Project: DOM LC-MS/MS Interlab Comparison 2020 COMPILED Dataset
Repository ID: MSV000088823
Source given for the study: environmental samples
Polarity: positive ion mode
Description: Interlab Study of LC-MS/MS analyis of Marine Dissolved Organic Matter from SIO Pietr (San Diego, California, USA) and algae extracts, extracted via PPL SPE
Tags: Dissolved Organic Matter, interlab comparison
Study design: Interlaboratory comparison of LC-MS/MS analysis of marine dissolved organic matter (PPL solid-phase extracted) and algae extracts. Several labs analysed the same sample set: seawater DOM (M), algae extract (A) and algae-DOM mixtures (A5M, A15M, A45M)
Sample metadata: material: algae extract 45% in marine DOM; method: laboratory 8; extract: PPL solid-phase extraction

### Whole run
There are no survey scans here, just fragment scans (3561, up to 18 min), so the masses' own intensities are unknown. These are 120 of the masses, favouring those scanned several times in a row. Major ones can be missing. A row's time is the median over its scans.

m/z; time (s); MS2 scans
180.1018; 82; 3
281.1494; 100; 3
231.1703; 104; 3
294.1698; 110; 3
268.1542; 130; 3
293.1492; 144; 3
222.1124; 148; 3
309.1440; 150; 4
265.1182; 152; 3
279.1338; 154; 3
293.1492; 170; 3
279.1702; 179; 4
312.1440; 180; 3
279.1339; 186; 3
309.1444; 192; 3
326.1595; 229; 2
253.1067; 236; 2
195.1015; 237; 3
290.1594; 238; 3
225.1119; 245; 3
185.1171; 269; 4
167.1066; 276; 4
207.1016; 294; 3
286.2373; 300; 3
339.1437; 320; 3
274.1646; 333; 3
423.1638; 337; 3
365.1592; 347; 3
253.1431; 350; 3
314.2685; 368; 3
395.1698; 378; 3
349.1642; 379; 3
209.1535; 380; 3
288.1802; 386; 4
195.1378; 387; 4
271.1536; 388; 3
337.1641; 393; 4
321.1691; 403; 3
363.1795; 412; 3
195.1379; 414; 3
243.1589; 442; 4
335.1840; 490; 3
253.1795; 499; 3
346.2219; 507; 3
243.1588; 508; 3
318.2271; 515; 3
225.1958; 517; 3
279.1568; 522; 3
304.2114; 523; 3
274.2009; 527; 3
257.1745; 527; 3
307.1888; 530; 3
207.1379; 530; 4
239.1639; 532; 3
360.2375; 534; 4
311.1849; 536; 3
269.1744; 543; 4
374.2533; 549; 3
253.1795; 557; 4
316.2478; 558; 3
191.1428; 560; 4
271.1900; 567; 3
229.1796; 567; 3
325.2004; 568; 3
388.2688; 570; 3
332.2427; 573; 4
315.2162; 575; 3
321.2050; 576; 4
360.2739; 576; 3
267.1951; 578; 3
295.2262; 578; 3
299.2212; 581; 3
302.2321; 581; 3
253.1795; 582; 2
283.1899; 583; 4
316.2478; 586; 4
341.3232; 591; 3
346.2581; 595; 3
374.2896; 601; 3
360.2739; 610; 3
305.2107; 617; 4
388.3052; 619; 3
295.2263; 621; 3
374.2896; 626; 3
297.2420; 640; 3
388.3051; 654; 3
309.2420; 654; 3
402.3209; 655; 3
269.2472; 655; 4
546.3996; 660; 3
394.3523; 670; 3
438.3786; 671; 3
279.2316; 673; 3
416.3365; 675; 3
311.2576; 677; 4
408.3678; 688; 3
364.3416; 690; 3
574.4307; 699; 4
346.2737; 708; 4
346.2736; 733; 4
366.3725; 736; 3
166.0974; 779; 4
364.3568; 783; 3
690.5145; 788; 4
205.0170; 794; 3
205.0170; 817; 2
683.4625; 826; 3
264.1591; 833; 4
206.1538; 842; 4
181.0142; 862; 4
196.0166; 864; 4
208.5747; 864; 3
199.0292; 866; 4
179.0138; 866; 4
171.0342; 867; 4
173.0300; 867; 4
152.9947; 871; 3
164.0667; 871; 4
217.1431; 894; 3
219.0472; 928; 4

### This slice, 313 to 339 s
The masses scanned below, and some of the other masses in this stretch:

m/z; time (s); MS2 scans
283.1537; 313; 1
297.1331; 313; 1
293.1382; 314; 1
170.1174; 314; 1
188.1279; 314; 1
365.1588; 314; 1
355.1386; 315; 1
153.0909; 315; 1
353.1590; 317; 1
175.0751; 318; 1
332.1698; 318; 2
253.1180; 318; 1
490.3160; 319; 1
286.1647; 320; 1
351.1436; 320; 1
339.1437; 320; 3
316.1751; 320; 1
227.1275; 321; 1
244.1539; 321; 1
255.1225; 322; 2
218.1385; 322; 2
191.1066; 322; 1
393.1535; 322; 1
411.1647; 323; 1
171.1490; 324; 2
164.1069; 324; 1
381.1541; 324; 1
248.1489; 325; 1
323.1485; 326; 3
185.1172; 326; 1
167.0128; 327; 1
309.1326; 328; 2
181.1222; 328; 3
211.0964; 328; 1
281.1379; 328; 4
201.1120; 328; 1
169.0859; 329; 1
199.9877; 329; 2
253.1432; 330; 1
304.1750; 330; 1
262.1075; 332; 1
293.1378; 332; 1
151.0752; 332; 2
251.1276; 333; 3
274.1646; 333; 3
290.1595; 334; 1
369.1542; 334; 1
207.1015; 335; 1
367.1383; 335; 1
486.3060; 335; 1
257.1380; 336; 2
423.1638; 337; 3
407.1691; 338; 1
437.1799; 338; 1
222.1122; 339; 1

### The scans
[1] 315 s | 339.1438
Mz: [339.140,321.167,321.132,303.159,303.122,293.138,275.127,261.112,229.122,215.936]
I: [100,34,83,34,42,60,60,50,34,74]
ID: Losses from the precursor: CH2O2 + H2O to 275.127.

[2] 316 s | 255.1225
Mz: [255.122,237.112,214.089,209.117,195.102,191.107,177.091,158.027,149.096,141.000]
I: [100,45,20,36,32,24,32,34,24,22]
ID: Ion C13H19O5+, likely [M+H]+ of C13H18O5; structure open. Estimated probability 0.83.
Annotated peaks: 255.122 = C13H19O5+ (precursor); 237.112 = C13H17O4+ (loss of H2O); 209.117 = C12H17O3+ (loss of CH2O2); 195.102 = C11H15O3+ (loss of C2H4O2); 191.107 = C12H15O2+ (loss of CH2O2 + H2O); 177.091 = C11H13O2+ (loss of C2H6O3); 149.096 = C10H13O+

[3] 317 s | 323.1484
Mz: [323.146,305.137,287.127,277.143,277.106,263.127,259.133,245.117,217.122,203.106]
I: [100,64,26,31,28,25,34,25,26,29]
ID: Losses from the precursor: 2 H2O to 287.127, CH2O2 to 277.143, C2H6O to 277.106, CH2O2 + H2O to 259.133.

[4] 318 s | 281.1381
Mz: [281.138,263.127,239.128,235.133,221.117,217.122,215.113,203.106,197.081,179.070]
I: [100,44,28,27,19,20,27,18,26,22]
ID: Ion C15H21O5+, likely [M+H]+ of C15H20O5; structure open. Estimated probability 0.80.
Annotated peaks: 281.138 = C15H21O5+ (precursor); 263.127 = C15H19O4+ (loss of H2O); 239.128 = C13H19O4+ (loss of C2H2O); 235.133 = C14H19O3+ (loss of CH2O2); 221.117 = C13H17O3+ (loss of C2H4O2); 217.122 = C14H17O2+ (loss of CH2O2 + H2O); 203.106 = C13H15O2+ (loss of C2H6O3); 197.081 = C10H13O4+ (loss of C5H8O); 179.070 = C10H11O3+

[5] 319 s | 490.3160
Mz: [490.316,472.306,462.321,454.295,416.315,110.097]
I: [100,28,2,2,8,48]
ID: Composition C28H44NO6+; not identified further. Estimated probability 1.00.
Annotated peaks: 490.316 = C28H44NO6+ (precursor); 472.306 = C28H42NO5+ (loss of H2O); 454.295 = C28H40NO4+ (loss of 2 H2O); 110.097 = C7H12N+

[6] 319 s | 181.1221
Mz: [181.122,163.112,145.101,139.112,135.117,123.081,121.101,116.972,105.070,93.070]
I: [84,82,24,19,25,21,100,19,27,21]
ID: Composition C11H17O2+; not identified further. Estimated probability 1.00.
Annotated peaks: 181.122 = C11H17O2+ (precursor); 163.112 = C11H15O+ (loss of H2O); 145.101 = C11H13+ (loss of 2 H2O); 139.112 = C9H15O+ (loss of C2H2O); 135.117 = C10H15+ (loss of CH2O2); 123.081 = C8H11O+ (loss of C3H6O); 121.101 = C9H13+ (loss of C2H4O2); 105.070 = C8H9+ (loss of C3H8O2); 93.070 = C7H9+ (loss of C4H8O2)

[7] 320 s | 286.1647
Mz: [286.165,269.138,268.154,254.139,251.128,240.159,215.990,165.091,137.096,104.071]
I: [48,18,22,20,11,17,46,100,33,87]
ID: Composition C14H24NO5+; not identified further. Estimated probability 0.99.
Annotated peaks: 286.165 = C14H24NO5+ (precursor); 269.138 = C14H21O5+ (loss of NH3); 268.154 = C14H22NO4+ (loss of H2O); 254.139 = C13H20NO4+ (loss of CH4O); 251.128 = C14H19O4+ (loss of H2O + NH3); 240.159 = C13H22NO3+ (loss of CH2O2); 165.091 = C10H13O2+; 137.096 = C9H13O+; 104.071 = C4H10NO2+

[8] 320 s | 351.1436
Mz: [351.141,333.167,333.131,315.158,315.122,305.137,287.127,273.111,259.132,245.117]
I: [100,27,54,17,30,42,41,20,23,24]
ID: Losses from the precursor: 2 H2O to 315.122.

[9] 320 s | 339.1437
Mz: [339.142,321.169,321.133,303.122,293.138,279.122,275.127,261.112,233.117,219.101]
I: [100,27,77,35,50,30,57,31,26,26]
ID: Losses from the precursor: 2 H2O to 303.122, C2H4O2 to 279.122, CH2O2 + H2O to 275.127.

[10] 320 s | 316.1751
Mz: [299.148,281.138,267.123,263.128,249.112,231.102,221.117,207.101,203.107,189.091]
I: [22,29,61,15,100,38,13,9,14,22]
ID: Ion C15H26NO6+, likely [M+NH4]+ of C15H22O6; structure open. Estimated probability 0.99.
Annotated peaks: 299.148 = C15H23O6+ (loss of NH3); 281.138 = C15H21O5+ (loss of H2O + NH3); 267.123 = C14H19O5+; 263.128 = C15H19O4+ (loss of 2 H2O + NH3); 249.112 = C14H17O4+; 231.102 = C14H15O3+; 221.117 = C13H17O3+; 207.101 = C12H15O3+; 203.107 = C13H15O2+; 189.091 = C12H13O2+

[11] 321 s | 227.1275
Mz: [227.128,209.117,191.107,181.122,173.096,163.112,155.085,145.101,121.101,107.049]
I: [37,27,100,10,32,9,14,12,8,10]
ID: Composition C12H19O4+; not identified further. Estimated probability 1.00.
Annotated peaks: 227.128 = C12H19O4+ (precursor); 209.117 = C12H17O3+ (loss of H2O); 191.107 = C12H15O2+ (loss of 2 H2O); 181.122 = C11H17O2+ (loss of CH2O2); 173.096 = C12H13O+ (loss of 3 H2O); 163.112 = C11H15O+ (loss of CH2O2 + H2O); 155.085 = C12H11+; 145.101 = C11H13+; 121.101 = C9H13+; 107.049 = C7H7O+

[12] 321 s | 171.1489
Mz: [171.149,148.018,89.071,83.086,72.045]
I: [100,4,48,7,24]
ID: Ion C9H19N2O+, likely [M+H]+ of C9H18N2O; structure open. Estimated probability 0.92.
Ranked candidates for C9H18N2O [M+H]+: 3-Cyclohexyl-1,1-dimethylurea, CN(C)C(=O)NC1CCCCC1, p=0.25; none of these, p=0.75
Annotated peaks: 171.149 = C9H19N2O+ (precursor); 89.071 = C3H9N2O+ (loss of C6H10); 83.086 = C6H11+ (loss of C3H8N2O); 72.045 = C3H6NO+ (loss of C6H13N)

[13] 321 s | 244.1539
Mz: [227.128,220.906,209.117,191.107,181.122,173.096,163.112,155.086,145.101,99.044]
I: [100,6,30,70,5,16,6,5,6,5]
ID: Composition C12H22NO4+; not identified further. Estimated probability 1.00.
Annotated peaks: 227.128 = C12H19O4+ (loss of NH3); 209.117 = C12H17O3+ (loss of H2O + NH3); 191.107 = C12H15O2+ (loss of 2 H2O + NH3); 181.122 = C11H17O2+ (loss of CH5NO2); 173.096 = C12H13O+; 163.112 = C11H15O+; 155.086 = C12H11+; 145.101 = C11H13+; 99.044 = C5H7O2+

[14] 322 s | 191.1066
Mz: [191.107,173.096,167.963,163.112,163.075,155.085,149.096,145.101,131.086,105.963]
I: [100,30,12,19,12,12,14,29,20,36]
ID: Composition C12H15O2+; not identified further. Estimated probability 1.00.
Annotated peaks: 191.107 = C12H15O2+ (precursor); 173.096 = C12H13O+ (loss of H2O); 163.112 = C11H15O+ (loss of CO); 163.075 = C10H11O2+ (loss of C2H4); 155.085 = C12H11+ (loss of 2 H2O); 149.096 = C10H13O+ (loss of C2H2O); 145.101 = C11H13+ (loss of CH2O2); 131.086 = C10H11+ (loss of C2H4O2)

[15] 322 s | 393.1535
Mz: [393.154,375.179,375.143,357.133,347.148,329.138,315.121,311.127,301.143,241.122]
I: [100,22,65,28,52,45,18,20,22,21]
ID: Ion C20H25O8+, likely [M+H]+ of C20H24O8; structure open. Estimated probability 0.87.
Annotated peaks: 393.154 = C20H25O8+ (precursor); 357.133 = C20H21O6+ (loss of 2 H2O); 329.138 = C19H21O5+ (loss of CH2O2 + H2O); 311.127 = C19H19O4+; 301.143 = C18H21O4+ (loss of C2H4O4); 241.122 = C16H17O2+

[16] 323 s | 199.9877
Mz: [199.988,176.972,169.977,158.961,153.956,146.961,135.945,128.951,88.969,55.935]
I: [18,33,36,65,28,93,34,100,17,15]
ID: Reads as inorganic or metal-containing ion. Estimated probability 0.80.

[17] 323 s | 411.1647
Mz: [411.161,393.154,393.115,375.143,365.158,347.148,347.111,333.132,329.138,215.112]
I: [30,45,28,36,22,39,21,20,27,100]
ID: Ion C20H27O9+, likely [M+H]+ of C20H26O9; structure open.

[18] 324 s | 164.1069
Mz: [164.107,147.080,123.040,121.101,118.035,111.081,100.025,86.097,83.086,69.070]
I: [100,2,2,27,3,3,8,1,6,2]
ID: Composition C10H14NO+; not identified further. Estimated probability 0.96.
Annotated peaks: 164.107 = C10H14NO+ (precursor); 147.080 = C10H11O+ (loss of NH3); 121.101 = C9H13+ (loss of HNCO); 111.081 = C7H11O+ (loss of C3H3N); 83.086 = C6H11+ (loss of C4H3NO); 69.070 = C5H9+ (loss of C5H5NO)

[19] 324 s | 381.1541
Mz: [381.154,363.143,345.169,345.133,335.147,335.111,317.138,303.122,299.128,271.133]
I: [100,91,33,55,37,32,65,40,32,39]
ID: Ion C19H25O8+, likely [M+H]+ of C19H24O8; structure open. Estimated probability 0.89.
Annotated peaks: 381.154 = C19H25O8+ (precursor); 345.133 = C19H21O6+ (loss of 2 H2O); 317.138 = C18H21O5+ (loss of CH2O2 + H2O); 303.122 = C17H19O5+ (loss of C2H6O3); 299.128 = C18H19O4+; 271.133 = C17H19O3+

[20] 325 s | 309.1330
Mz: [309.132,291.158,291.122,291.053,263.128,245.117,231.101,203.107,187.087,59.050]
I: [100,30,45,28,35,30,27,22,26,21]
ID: Ion C16H21O6+, likely [M+H]+ of C16H20O6; structure open. Estimated probability 0.90.
Annotated peaks: 309.132 = C16H21O6+ (precursor); 263.128 = C15H19O4+ (loss of CH2O2); 245.117 = C15H17O3+ (loss of CH2O2 + H2O); 231.101 = C14H15O3+ (loss of C2H6O3); 203.107 = C13H15O2+; 59.050 = C3H7O+

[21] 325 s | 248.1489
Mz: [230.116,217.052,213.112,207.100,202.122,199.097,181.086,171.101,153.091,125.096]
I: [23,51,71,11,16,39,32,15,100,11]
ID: Ion C11H22NO5+, likely [M+NH4]+ of C11H18O5; structure open. Estimated probability 0.97.
Annotated peaks: 213.112 = C11H17O4+ (loss of H2O + NH3); 199.097 = C10H15O4+; 181.086 = C10H13O3+; 171.101 = C9H15O3+ (loss of C2H7NO2); 153.091 = C9H13O2+; 125.096 = C8H13O+

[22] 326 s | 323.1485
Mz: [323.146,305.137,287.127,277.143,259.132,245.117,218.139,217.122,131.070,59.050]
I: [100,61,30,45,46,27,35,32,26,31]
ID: Losses from the precursor: 2 H2O to 287.127, CH2O2 to 277.143, CH2O2 + H2O to 259.132. Fragments with one fitting formula: 131.070 C6H11O3+.

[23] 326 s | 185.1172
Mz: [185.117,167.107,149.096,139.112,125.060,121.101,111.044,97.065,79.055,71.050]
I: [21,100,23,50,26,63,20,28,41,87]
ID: Ion C10H17O3+, likely [M+H]+ of C10H16O3; structure open. Estimated probability 0.81.
Annotated peaks: 185.117 = C10H17O3+ (precursor); 167.107 = C10H15O2+ (loss of H2O); 149.096 = C10H13O+ (loss of 2 H2O); 139.112 = C9H15O+ (loss of CH2O2); 125.060 = C7H9O2+ (loss of C3H8O); 121.101 = C9H13+ (loss of CH2O2 + H2O); 111.044 = C6H7O2+ (loss of C4H10O); 97.065 = C6H9O+ (loss of C4H8O2); 79.055 = C6H7+; 71.050 = C4H7O+

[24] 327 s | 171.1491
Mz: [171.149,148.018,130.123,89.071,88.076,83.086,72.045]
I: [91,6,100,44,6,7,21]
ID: Composition C9H19N2O+; not identified further. This scan alone may not settle the call. Estimated probability 0.98.
Annotated peaks: 171.149 = C9H19N2O+ (precursor); 130.123 = C7H16NO+ (loss of C2H3N); 89.071 = C3H9N2O+ (loss of C6H10); 88.076 = C4H10NO+ (loss of C5H9N); 83.086 = C6H11+ (loss of C3H8N2O); 72.045 = C3H6NO+ (loss of C6H13N)

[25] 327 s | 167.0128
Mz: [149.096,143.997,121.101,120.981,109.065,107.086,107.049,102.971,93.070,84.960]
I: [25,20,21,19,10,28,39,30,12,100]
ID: Reads as calcium adduct ion (CaC5H7N2O2+). Estimated probability 0.54.

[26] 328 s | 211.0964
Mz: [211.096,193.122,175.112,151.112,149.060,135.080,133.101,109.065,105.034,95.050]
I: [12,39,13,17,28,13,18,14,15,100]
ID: Tentatively 2-(2-Hydroxyethoxy)ethyl benzoate, O=C(OCCOCCO)c1ccccc1 or a related isomer (C11H14O4, [M+H]+). Estimated probability 0.51. Class: Benzene and substituted derivatives.
Ranked candidates for C11H14O4 [M+H]+: 2-(2-Hydroxyethoxy)ethyl benzoate, O=C(OCCOCCO)c1ccccc1, p=0.32; none of these, p=0.68
Annotated peaks: 211.096 = C11H15O4+ (precursor); 149.060 = C9H9O2+ (loss of C2H6O2); 135.080 = C9H11O+ (loss of C2H4O3); 133.101 = C10H13+ (loss of CH2O4); 109.065 = C7H9O+; 105.034 = C7H5O+; 95.050 = C6H7O+

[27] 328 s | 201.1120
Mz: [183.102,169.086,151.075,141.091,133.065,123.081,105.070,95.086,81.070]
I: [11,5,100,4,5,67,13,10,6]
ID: Composition C10H17O4+; not identified further. Estimated probability 1.00.
Annotated peaks: 183.102 = C10H15O3+ (loss of H2O); 169.086 = C9H13O3+ (loss of CH4O); 151.075 = C9H11O2+; 141.091 = C8H13O2+ (loss of C2H4O2); 133.065 = C9H9O+; 123.081 = C8H11O+ (loss of C2H6O3); 105.070 = C8H9+; 95.086 = C7H11+; 81.070 = C6H9+

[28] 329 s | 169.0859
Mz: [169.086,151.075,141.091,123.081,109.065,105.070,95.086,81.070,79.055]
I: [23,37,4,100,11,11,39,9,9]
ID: Composition C9H13O3+; not identified further. Estimated probability 1.00.
Annotated peaks: 169.086 = C9H13O3+ (precursor); 151.075 = C9H11O2+ (loss of H2O); 141.091 = C8H13O2+ (loss of CO); 123.081 = C8H11O+ (loss of CH2O2); 109.065 = C7H9O+ (loss of C2H4O2); 105.070 = C8H9+ (loss of CH2O2 + H2O); 95.086 = C7H11+ (loss of C2H2O3); 81.070 = C6H9+ (loss of C3H4O3); 79.055 = C6H7+ (loss of C3H6O3)

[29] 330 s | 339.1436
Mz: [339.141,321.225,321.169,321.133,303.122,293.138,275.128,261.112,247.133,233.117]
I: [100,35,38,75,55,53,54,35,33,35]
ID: Losses from the precursor: H2O to 321.133, 2 H2O to 303.122, CH2O2 to 293.138, CH2O2 + H2O to 275.128.

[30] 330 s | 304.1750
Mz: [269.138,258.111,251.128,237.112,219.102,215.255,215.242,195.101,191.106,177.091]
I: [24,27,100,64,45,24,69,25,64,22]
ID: Ion C14H26NO6+, likely [M+NH4]+ of C14H22O6; structure open. Estimated probability 0.95.
Annotated peaks: 269.138 = C14H21O5+ (loss of H2O + NH3); 258.111 = C12H18O6+•; 251.128 = C14H19O4+ (loss of 2 H2O + NH3); 237.112 = C13H17O4+; 219.102 = C13H15O3+; 195.101 = C11H15O3+; 191.106 = C12H15O2+; 177.091 = C11H13O2+

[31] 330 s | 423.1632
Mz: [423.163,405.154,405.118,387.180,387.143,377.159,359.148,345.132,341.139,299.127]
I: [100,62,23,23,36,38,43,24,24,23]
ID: Ion C21H27O9+, likely [M+H]+ of C21H26O9; structure open. Estimated probability 0.88.
Annotated peaks: 423.163 = C21H27O9+ (precursor); 405.154 = C21H25O8+ (loss of H2O); 387.143 = C21H23O7+ (loss of 2 H2O); 377.159 = C20H25O7+ (loss of CH2O2); 359.148 = C20H23O6+ (loss of CH2O2 + H2O); 341.139 = C20H21O5+; 299.127 = C18H19O4+

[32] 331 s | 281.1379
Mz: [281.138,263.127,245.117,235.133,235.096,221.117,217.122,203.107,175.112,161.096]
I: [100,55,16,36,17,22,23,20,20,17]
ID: Ion C15H21O5+, likely [M+H]+ of C15H20O5; structure open. Estimated probability 0.84.
Annotated peaks: 281.138 = C15H21O5+ (precursor); 263.127 = C15H19O4+ (loss of H2O); 245.117 = C15H17O3+ (loss of 2 H2O); 235.133 = C14H19O3+ (loss of CH2O2); 235.096 = C13H15O4+ (loss of C2H6O); 221.117 = C13H17O3+ (loss of C2H4O2); 217.122 = C14H17O2+ (loss of CH2O2 + H2O); 203.107 = C13H15O2+ (loss of C2H6O3); 175.112 = C12H15O+; 161.096 = C11H13O+

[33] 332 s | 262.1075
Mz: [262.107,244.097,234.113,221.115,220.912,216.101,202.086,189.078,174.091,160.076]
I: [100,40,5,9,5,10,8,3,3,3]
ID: Composition C14H16NO4+; not identified further. Estimated probability 0.94.
Annotated peaks: 262.107 = C14H16NO4+ (precursor); 244.097 = C14H14NO3+ (loss of H2O); 234.113 = C13H16NO3+ (loss of CO); 216.101 = C13H14NO2+ (loss of CH2O2); 202.086 = C12H12NO2+ (loss of C2H4O2); 174.091 = C11H12NO+ (loss of C3H4O3); 160.076 = C10H10NO+

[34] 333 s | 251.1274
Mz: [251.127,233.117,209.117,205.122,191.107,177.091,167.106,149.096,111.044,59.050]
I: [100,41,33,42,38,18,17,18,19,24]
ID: Composition C14H19O4+; not identified further. Estimated probability 0.99.
Annotated peaks: 251.127 = C14H19O4+ (precursor); 233.117 = C14H17O3+ (loss of H2O); 209.117 = C12H17O3+ (loss of C2H2O); 205.122 = C13H17O2+ (loss of CH2O2); 191.107 = C12H15O2+ (loss of C2H4O2); 177.091 = C11H13O2+ (loss of C3H6O2); 167.106 = C10H15O2+ (loss of C4H4O2); 149.096 = C10H13O+; 111.044 = C6H7O2+; 59.050 = C3H7O+

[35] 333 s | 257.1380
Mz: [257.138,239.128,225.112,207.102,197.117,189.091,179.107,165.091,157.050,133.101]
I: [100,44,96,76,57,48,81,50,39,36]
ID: Composition C13H21O5+; not identified further. Estimated probability 1.00.
Annotated peaks: 257.138 = C13H21O5+ (precursor); 239.128 = C13H19O4+ (loss of H2O); 225.112 = C12H17O4+ (loss of CH4O); 207.102 = C12H15O3+; 197.117 = C11H17O3+ (loss of C2H4O2); 189.091 = C12H13O2+; 179.107 = C11H15O2+ (loss of C2H6O3); 165.091 = C10H13O2+ (loss of C3H8O3); 157.050 = C7H9O4+; 133.101 = C10H13+

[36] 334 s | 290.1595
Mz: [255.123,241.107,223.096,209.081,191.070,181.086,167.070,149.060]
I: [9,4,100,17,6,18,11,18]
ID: Composition C13H24NO6+; not identified further. Estimated probability 1.00.
Annotated peaks: 255.123 = C13H19O5+ (loss of H2O + NH3); 241.107 = C12H17O5+; 223.096 = C12H15O4+; 209.081 = C11H13O4+; 191.070 = C11H11O3+; 181.086 = C10H13O3+; 149.060 = C9H9O2+

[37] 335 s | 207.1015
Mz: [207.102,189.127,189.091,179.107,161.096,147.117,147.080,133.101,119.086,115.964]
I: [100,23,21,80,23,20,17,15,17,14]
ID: Composition C12H15O3+; not identified further. Estimated probability 1.00.
Annotated peaks: 207.102 = C12H15O3+ (precursor); 189.091 = C12H13O2+ (loss of H2O); 179.107 = C11H15O2+ (loss of CO); 161.096 = C11H13O+ (loss of CH2O2); 147.080 = C10H11O+ (loss of C2H4O2); 133.101 = C10H13+ (loss of C2H2O3); 119.086 = C9H11+ (loss of C3H4O3)

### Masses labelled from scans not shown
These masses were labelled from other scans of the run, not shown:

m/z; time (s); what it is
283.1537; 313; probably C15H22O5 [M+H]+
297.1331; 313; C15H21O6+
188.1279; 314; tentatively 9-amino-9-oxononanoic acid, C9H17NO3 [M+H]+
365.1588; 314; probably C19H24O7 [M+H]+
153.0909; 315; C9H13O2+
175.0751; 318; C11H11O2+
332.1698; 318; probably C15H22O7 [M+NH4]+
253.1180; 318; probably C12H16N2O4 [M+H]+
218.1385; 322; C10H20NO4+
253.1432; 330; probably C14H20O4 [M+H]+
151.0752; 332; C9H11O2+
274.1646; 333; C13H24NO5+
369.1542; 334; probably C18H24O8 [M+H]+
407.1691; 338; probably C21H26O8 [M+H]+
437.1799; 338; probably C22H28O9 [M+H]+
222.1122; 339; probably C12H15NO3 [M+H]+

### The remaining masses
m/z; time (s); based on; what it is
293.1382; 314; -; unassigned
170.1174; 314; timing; probably [M+H-H2O]+ of the molecule that gives 188.1279 (tentatively 9-amino-9-oxononanoic acid)
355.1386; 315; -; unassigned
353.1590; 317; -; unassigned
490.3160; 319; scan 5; C28H44NO6+
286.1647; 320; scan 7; C14H24NO5+
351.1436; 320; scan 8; unassigned
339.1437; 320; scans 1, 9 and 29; unassigned
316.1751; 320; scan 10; probably C15H22O6 [M+NH4]+
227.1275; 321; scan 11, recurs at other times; C12H19O4+ (perhaps background, or a peak's tail)
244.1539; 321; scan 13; C12H22NO4+
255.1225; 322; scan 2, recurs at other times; probably C13H18O5 [M+H]+ (perhaps background, or a peak's tail)
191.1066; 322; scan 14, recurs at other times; C12H15O2+ (perhaps background, or a peak's tail)
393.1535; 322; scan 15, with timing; probably [M+H-H2O]+ of the molecule that gives 411.1647 (C20H26O9)
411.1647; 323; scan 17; probably C20H26O9 [M+H]+
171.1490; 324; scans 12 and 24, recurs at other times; probably C9H18N2O [M+H]+ (perhaps background, or a peak's tail)
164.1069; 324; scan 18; C10H14NO+
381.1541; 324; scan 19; probably C19H24O8 [M+H]+
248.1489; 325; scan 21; probably C11H18O5 [M+NH4]+
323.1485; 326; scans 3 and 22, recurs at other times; unassigned (perhaps background, or a peak's tail)
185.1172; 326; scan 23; probably C10H16O3 [M+H]+
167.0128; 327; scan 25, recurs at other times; probably a calcium adduct ion (perhaps background, or a peak's tail)
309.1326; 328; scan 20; probably C16H20O6 [M+H]+
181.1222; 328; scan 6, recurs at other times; C11H17O2+ (perhaps background, or a peak's tail)
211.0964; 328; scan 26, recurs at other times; tentatively 2-(2-Hydroxyethoxy)ethyl benzoate or an isomer, C11H14O4 [M+H]+, usually a lab contaminant (perhaps background, or a peak's tail)
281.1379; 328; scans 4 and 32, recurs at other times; probably C15H20O5 [M+H]+ (perhaps background, or a peak's tail)
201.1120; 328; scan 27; C10H17O4+
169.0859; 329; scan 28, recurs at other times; C9H13O3+ (perhaps background, or a peak's tail)
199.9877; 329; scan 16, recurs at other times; probably an inorganic or metal-containing ion (perhaps background, or a peak's tail)
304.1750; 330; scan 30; probably C14H22O6 [M+NH4]+
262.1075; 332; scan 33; C14H16NO4+
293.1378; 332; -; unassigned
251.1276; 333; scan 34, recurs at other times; C14H19O4+ (perhaps background, or a peak's tail)
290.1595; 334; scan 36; C13H24NO6+
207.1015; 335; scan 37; C12H15O3+
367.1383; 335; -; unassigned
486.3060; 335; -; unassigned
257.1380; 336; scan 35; C13H21O5+
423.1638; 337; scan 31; probably C21H26O9 [M+H]+

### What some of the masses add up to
- At 314 s, 2 masses probably come from one molecule, tentatively 9-amino-9-oxononanoic acid (C9H17NO3): 188.1279 [M+H]+ and 170.1174 [M+H-H2O]+.
- At 323 s, 2 masses probably come from one molecule, C20H26O9: 411.1647 [M+H]+ and 393.1535 [M+H-H2O]+.